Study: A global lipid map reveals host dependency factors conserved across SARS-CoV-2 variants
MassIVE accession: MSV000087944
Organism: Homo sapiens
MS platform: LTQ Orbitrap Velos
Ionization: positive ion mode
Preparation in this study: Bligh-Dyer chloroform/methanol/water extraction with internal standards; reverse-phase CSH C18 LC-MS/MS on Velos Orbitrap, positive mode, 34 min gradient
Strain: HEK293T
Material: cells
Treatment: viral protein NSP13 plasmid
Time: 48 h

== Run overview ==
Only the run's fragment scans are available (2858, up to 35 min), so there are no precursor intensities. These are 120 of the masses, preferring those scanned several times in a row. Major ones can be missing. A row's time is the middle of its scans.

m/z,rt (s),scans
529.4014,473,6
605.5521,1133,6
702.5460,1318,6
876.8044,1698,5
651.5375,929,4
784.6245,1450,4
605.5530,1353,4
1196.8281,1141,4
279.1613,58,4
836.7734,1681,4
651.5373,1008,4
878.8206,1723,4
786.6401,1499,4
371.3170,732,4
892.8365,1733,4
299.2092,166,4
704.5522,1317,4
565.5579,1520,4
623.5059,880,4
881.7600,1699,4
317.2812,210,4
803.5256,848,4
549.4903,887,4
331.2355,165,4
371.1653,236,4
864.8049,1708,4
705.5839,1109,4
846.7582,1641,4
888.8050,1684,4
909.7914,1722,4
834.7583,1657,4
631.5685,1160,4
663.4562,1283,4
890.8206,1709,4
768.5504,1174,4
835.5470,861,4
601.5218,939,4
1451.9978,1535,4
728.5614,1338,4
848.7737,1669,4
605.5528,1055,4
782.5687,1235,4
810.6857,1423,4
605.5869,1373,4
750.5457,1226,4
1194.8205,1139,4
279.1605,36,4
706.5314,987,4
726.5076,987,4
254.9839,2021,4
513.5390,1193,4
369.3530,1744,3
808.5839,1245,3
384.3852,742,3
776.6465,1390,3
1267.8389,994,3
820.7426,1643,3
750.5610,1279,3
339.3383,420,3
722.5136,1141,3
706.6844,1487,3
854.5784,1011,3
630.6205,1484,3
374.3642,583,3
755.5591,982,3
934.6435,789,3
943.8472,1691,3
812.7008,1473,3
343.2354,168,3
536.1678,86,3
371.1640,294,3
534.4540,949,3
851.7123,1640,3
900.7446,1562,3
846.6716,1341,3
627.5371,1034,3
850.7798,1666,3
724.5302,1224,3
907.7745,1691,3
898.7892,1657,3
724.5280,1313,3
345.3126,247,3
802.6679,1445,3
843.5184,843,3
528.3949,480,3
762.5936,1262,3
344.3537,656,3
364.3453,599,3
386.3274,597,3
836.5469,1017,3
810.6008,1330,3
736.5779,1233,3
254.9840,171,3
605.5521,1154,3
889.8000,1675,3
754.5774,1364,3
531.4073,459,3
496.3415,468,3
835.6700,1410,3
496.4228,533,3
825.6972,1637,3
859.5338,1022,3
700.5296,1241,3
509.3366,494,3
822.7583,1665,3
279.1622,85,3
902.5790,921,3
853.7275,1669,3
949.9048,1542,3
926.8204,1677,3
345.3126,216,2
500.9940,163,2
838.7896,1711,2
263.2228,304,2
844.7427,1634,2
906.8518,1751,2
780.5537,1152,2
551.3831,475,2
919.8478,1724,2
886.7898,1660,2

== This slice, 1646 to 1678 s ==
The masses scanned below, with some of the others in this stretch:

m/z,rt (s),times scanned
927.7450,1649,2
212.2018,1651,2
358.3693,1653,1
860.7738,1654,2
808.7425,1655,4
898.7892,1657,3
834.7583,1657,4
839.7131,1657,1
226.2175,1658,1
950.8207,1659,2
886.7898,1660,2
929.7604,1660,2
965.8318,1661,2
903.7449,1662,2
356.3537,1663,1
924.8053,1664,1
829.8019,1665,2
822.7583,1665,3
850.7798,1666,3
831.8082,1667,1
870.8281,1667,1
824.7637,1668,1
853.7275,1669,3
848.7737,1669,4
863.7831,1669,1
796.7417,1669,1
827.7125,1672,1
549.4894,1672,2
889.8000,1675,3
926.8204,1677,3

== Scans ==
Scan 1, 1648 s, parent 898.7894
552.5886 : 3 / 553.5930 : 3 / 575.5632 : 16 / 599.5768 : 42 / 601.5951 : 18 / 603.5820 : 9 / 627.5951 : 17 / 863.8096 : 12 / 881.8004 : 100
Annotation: Best ion formula, uncertain: C57H104NO6+. Much of the strong signal is not assigned to this ion.

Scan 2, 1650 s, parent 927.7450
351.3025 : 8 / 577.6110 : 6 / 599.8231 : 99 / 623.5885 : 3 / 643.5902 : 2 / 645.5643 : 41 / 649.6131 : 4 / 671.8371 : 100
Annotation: Composition C59H100NaO6+; not identified further. This scan alone may not settle the call. Much of the strong signal is not assigned to this ion.

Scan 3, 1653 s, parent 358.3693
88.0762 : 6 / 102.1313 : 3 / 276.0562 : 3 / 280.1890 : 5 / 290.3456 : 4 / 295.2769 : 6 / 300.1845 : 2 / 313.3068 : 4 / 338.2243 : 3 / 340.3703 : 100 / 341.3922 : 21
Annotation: Best ion formula, uncertain: C22H48NO2+.

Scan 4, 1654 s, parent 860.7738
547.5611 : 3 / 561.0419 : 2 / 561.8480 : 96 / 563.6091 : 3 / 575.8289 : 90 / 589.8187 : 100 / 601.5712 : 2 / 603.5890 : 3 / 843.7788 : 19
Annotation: Best ion formula, uncertain: C54H102NO6+. Much of the strong signal is not assigned to this ion.

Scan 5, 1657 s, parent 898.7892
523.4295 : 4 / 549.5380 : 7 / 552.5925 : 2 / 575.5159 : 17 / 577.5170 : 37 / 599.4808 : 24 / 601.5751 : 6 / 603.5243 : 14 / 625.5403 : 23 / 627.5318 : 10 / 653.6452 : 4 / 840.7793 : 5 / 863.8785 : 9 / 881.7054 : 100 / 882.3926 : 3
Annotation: Composition C57H104NO6+; not identified further. Much of the strong signal is not assigned to this ion.

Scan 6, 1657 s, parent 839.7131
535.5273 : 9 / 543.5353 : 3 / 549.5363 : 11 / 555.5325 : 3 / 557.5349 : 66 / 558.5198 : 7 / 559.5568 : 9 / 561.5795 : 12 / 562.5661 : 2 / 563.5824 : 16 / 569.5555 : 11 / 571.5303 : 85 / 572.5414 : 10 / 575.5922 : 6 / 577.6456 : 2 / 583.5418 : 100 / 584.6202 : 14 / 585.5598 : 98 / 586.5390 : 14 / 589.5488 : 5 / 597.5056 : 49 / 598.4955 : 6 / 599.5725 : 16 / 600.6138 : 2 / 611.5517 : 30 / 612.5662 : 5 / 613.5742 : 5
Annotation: Best ion formula, uncertain: C52H96NaO6+. This ion alone may not settle the call.

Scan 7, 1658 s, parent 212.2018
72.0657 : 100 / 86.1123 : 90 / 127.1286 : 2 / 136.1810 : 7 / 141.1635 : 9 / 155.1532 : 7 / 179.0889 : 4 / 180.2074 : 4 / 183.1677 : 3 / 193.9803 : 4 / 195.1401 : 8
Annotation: Best ion formula, uncertain: C13H26NO+. This scan alone may not settle the call. Much of the strong signal is not assigned to this ion.

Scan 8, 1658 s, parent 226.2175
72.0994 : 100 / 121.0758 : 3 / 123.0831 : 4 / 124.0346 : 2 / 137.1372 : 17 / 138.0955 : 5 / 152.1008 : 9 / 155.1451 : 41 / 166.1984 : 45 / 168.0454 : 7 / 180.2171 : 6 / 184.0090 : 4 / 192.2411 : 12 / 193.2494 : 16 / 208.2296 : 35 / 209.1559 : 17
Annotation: Best ion formula, uncertain: C14H28NO+. This scan alone may not settle the call. Much of the strong signal is not assigned to this ion.

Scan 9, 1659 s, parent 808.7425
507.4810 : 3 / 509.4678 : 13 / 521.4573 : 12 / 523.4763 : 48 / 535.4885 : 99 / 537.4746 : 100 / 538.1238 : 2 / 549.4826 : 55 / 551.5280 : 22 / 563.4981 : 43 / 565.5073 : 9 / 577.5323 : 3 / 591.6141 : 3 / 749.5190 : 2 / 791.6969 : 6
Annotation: Composition C50H98NO6+; not identified further.

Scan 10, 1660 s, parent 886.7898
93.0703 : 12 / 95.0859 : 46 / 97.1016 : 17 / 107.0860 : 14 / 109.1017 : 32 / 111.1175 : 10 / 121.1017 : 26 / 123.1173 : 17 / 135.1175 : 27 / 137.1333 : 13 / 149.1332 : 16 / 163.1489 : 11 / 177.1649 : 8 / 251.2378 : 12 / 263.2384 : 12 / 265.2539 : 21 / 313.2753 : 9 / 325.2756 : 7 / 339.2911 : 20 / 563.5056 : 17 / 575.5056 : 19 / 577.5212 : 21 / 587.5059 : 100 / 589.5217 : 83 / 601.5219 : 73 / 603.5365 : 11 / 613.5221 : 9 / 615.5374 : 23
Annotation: Lipid: TG 53:4 (C56H100O6, [M+NH4]+).
Assigned peaks: 93.0703 = C7H9+; 95.0859 = C7H11+; 97.1016 = C7H13+; 107.0860 = C8H11+; 109.1017 = C8H13+; 111.1175 = C8H15+; 121.1017 = C9H13+; 123.1173 = C9H15+; 135.1175 = C10H15+; 137.1333 = C10H17+; 149.1332 = C11H17+; 163.1489 = C12H19+; 177.1649 = C13H21+; 251.2378 = C17H31O+; 263.2384 = C18H31O+; 265.2539 = C18H33O+; 313.2753 = C19H37O3+; 325.2756 = C20H37O3+; 339.2911 = C21H39O3+; 563.5056 = C36H67O4+; 575.5056 = C37H67O4+; 577.5212 = C37H69O4+; 587.5059 = C38H67O4+; 589.5217 = C38H69O4+; 601.5219 = C39H69O4+; 603.5365 = C39H71O4+; 613.5221 = C40H69O4+; 615.5374 = C40H71O4+

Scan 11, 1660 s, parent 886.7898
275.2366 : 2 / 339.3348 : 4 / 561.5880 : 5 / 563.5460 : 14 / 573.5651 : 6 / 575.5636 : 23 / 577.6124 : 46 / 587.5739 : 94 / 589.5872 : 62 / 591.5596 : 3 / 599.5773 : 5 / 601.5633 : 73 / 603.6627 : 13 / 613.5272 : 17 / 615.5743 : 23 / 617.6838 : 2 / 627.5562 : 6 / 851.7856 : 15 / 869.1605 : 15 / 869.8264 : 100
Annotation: Best ion formula, uncertain: C56H104NO6+.

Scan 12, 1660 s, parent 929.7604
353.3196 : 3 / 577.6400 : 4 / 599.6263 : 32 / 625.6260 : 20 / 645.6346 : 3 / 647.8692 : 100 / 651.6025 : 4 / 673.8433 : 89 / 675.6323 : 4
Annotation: Composition C59H102NaO6+; not identified further. This scan alone may not settle the call. Much of the strong signal is not assigned to this ion.

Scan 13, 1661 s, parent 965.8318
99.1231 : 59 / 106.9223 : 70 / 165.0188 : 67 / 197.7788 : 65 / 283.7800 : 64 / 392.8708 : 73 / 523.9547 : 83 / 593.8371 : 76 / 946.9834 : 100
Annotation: Best ion formula, uncertain: C61H109N2O6+. This ion alone may not settle the call.

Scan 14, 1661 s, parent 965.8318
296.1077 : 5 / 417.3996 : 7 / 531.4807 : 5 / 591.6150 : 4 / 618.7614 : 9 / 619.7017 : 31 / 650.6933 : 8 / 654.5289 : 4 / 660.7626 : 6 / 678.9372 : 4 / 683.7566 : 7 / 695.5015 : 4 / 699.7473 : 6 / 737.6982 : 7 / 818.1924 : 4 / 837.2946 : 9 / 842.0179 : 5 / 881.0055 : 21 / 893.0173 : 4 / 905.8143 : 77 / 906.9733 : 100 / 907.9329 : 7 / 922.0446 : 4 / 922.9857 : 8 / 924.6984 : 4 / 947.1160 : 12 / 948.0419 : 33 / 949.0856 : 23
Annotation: Best ion formula, uncertain: C61H109N2O6+. This ion alone may not settle the call.

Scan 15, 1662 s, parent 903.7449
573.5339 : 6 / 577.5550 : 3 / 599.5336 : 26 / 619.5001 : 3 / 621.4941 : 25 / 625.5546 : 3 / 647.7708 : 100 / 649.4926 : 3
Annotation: Composition C57H100NaO6+; not identified further. This scan alone may not settle the call.

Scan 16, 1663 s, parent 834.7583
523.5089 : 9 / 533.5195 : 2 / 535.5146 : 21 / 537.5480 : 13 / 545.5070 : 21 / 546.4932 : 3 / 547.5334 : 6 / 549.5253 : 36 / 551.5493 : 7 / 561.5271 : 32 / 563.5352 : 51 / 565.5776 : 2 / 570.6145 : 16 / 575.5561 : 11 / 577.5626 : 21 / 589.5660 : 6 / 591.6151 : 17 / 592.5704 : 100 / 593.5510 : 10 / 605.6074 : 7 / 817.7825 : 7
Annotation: Best ion formula, uncertain: C52H100NO6+.

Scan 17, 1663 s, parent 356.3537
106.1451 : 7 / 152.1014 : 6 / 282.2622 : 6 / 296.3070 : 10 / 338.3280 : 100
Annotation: Composition C22H46NO2+; not identified further. Much of the strong signal is not assigned to this ion.

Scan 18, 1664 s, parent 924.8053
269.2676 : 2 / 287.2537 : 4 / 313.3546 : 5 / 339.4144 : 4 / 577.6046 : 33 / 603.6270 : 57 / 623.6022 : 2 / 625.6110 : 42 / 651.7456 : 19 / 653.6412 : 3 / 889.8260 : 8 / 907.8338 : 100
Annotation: Best ion formula, uncertain: C59H106NO6+.

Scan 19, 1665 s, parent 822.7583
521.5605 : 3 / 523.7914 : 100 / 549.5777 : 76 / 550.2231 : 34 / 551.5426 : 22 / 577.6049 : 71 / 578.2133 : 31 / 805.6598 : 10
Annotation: Composition C51H100NO6+; not identified further. This scan alone may not settle the call. Much of the strong signal is not assigned to this ion.

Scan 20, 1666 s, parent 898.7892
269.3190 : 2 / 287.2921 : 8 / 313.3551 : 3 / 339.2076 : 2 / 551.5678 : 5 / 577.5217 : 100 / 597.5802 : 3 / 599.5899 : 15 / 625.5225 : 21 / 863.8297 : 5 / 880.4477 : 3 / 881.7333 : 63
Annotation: Ion C57H104NO6+, likely [M+NH4]+ of C57H100O6; structure open.
Assigned peaks: 577.5217 = C37H69O4+; 625.5225 = C41H69O4+

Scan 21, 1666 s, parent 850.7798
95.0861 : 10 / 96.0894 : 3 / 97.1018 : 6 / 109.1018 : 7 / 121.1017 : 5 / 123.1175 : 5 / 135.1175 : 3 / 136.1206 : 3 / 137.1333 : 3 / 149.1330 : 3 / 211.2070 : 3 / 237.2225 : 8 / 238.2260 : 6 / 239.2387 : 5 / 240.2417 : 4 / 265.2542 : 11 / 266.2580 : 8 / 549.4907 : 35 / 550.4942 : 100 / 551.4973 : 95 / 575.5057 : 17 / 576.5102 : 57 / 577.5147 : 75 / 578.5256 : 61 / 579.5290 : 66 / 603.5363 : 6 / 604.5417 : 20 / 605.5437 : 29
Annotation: Composition C53H102NO6+; not identified further. What was isolated is the M+2 isotope of that ion.

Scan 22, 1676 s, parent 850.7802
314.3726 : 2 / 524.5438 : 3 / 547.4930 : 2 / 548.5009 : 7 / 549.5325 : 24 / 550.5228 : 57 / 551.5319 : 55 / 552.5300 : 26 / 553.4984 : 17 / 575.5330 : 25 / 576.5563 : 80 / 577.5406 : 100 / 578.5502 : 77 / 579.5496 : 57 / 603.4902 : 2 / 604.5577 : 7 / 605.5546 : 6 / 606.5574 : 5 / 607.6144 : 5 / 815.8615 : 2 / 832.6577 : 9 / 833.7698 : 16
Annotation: Best ion formula, uncertain: C53H102NO6+. What was isolated is the M+2 isotope of that ion.

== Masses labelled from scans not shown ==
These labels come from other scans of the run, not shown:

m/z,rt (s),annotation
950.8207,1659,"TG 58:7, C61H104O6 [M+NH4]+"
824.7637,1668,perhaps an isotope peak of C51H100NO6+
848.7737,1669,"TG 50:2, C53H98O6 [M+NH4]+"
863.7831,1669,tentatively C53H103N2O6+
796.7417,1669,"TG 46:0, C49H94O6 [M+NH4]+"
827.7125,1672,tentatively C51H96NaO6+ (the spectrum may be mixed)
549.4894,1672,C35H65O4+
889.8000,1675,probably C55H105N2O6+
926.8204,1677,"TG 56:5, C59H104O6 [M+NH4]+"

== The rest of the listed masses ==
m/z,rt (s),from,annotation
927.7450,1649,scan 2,probably C59H100NaO6+ (the spectrum may be mixed)
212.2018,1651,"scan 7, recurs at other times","tentatively C13H26NO+ (the spectrum may be mixed) (perhaps background, or a peak's tail)"
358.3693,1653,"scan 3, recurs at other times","tentatively C22H48NO2+ (perhaps background, or a peak's tail)"
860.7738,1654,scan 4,tentatively C54H102NO6+ (the spectrum may be mixed)
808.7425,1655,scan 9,probably C50H98NO6+
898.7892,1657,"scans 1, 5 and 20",probably C57H100O6 [M+NH4]+
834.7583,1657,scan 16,tentatively C52H100NO6+
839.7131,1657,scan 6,tentatively C52H96NaO6+
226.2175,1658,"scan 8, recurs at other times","tentatively C14H28NO+ (the spectrum may be mixed) (perhaps background, or a peak's tail)"
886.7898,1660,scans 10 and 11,"TG 53:4, C56H100O6 [M+NH4]+"
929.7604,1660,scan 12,probably C59H102NaO6+ (the spectrum may be mixed)
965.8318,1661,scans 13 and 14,tentatively C61H109N2O6+
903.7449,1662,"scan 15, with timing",probably [M+Na]+ of the molecule that gives 898.7892 (C57H100O6)
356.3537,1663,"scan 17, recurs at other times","probably C22H46NO2+ (the spectrum may be mixed) (perhaps background, or a peak's tail)"
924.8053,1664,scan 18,tentatively C59H106NO6+
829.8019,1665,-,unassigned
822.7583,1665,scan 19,probably C51H100NO6+ (the spectrum may be mixed)
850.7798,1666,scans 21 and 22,perhaps an isotope peak of C53H102NO6+
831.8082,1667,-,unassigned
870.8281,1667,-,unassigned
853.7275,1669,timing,probably [M+Na]+ of the molecule that gives 848.7737 (TG 50:2)

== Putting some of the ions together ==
- At 1657 s, 2 masses probably come from one molecule, C57H100O6: 898.7892 [M+NH4]+ and 903.7449 [M+Na]+.
- At 1669 s, 2 masses probably come from one molecule, TG 50:2 (C53H98O6): 848.7737 [M+NH4]+ and 853.7275 [M+Na]+.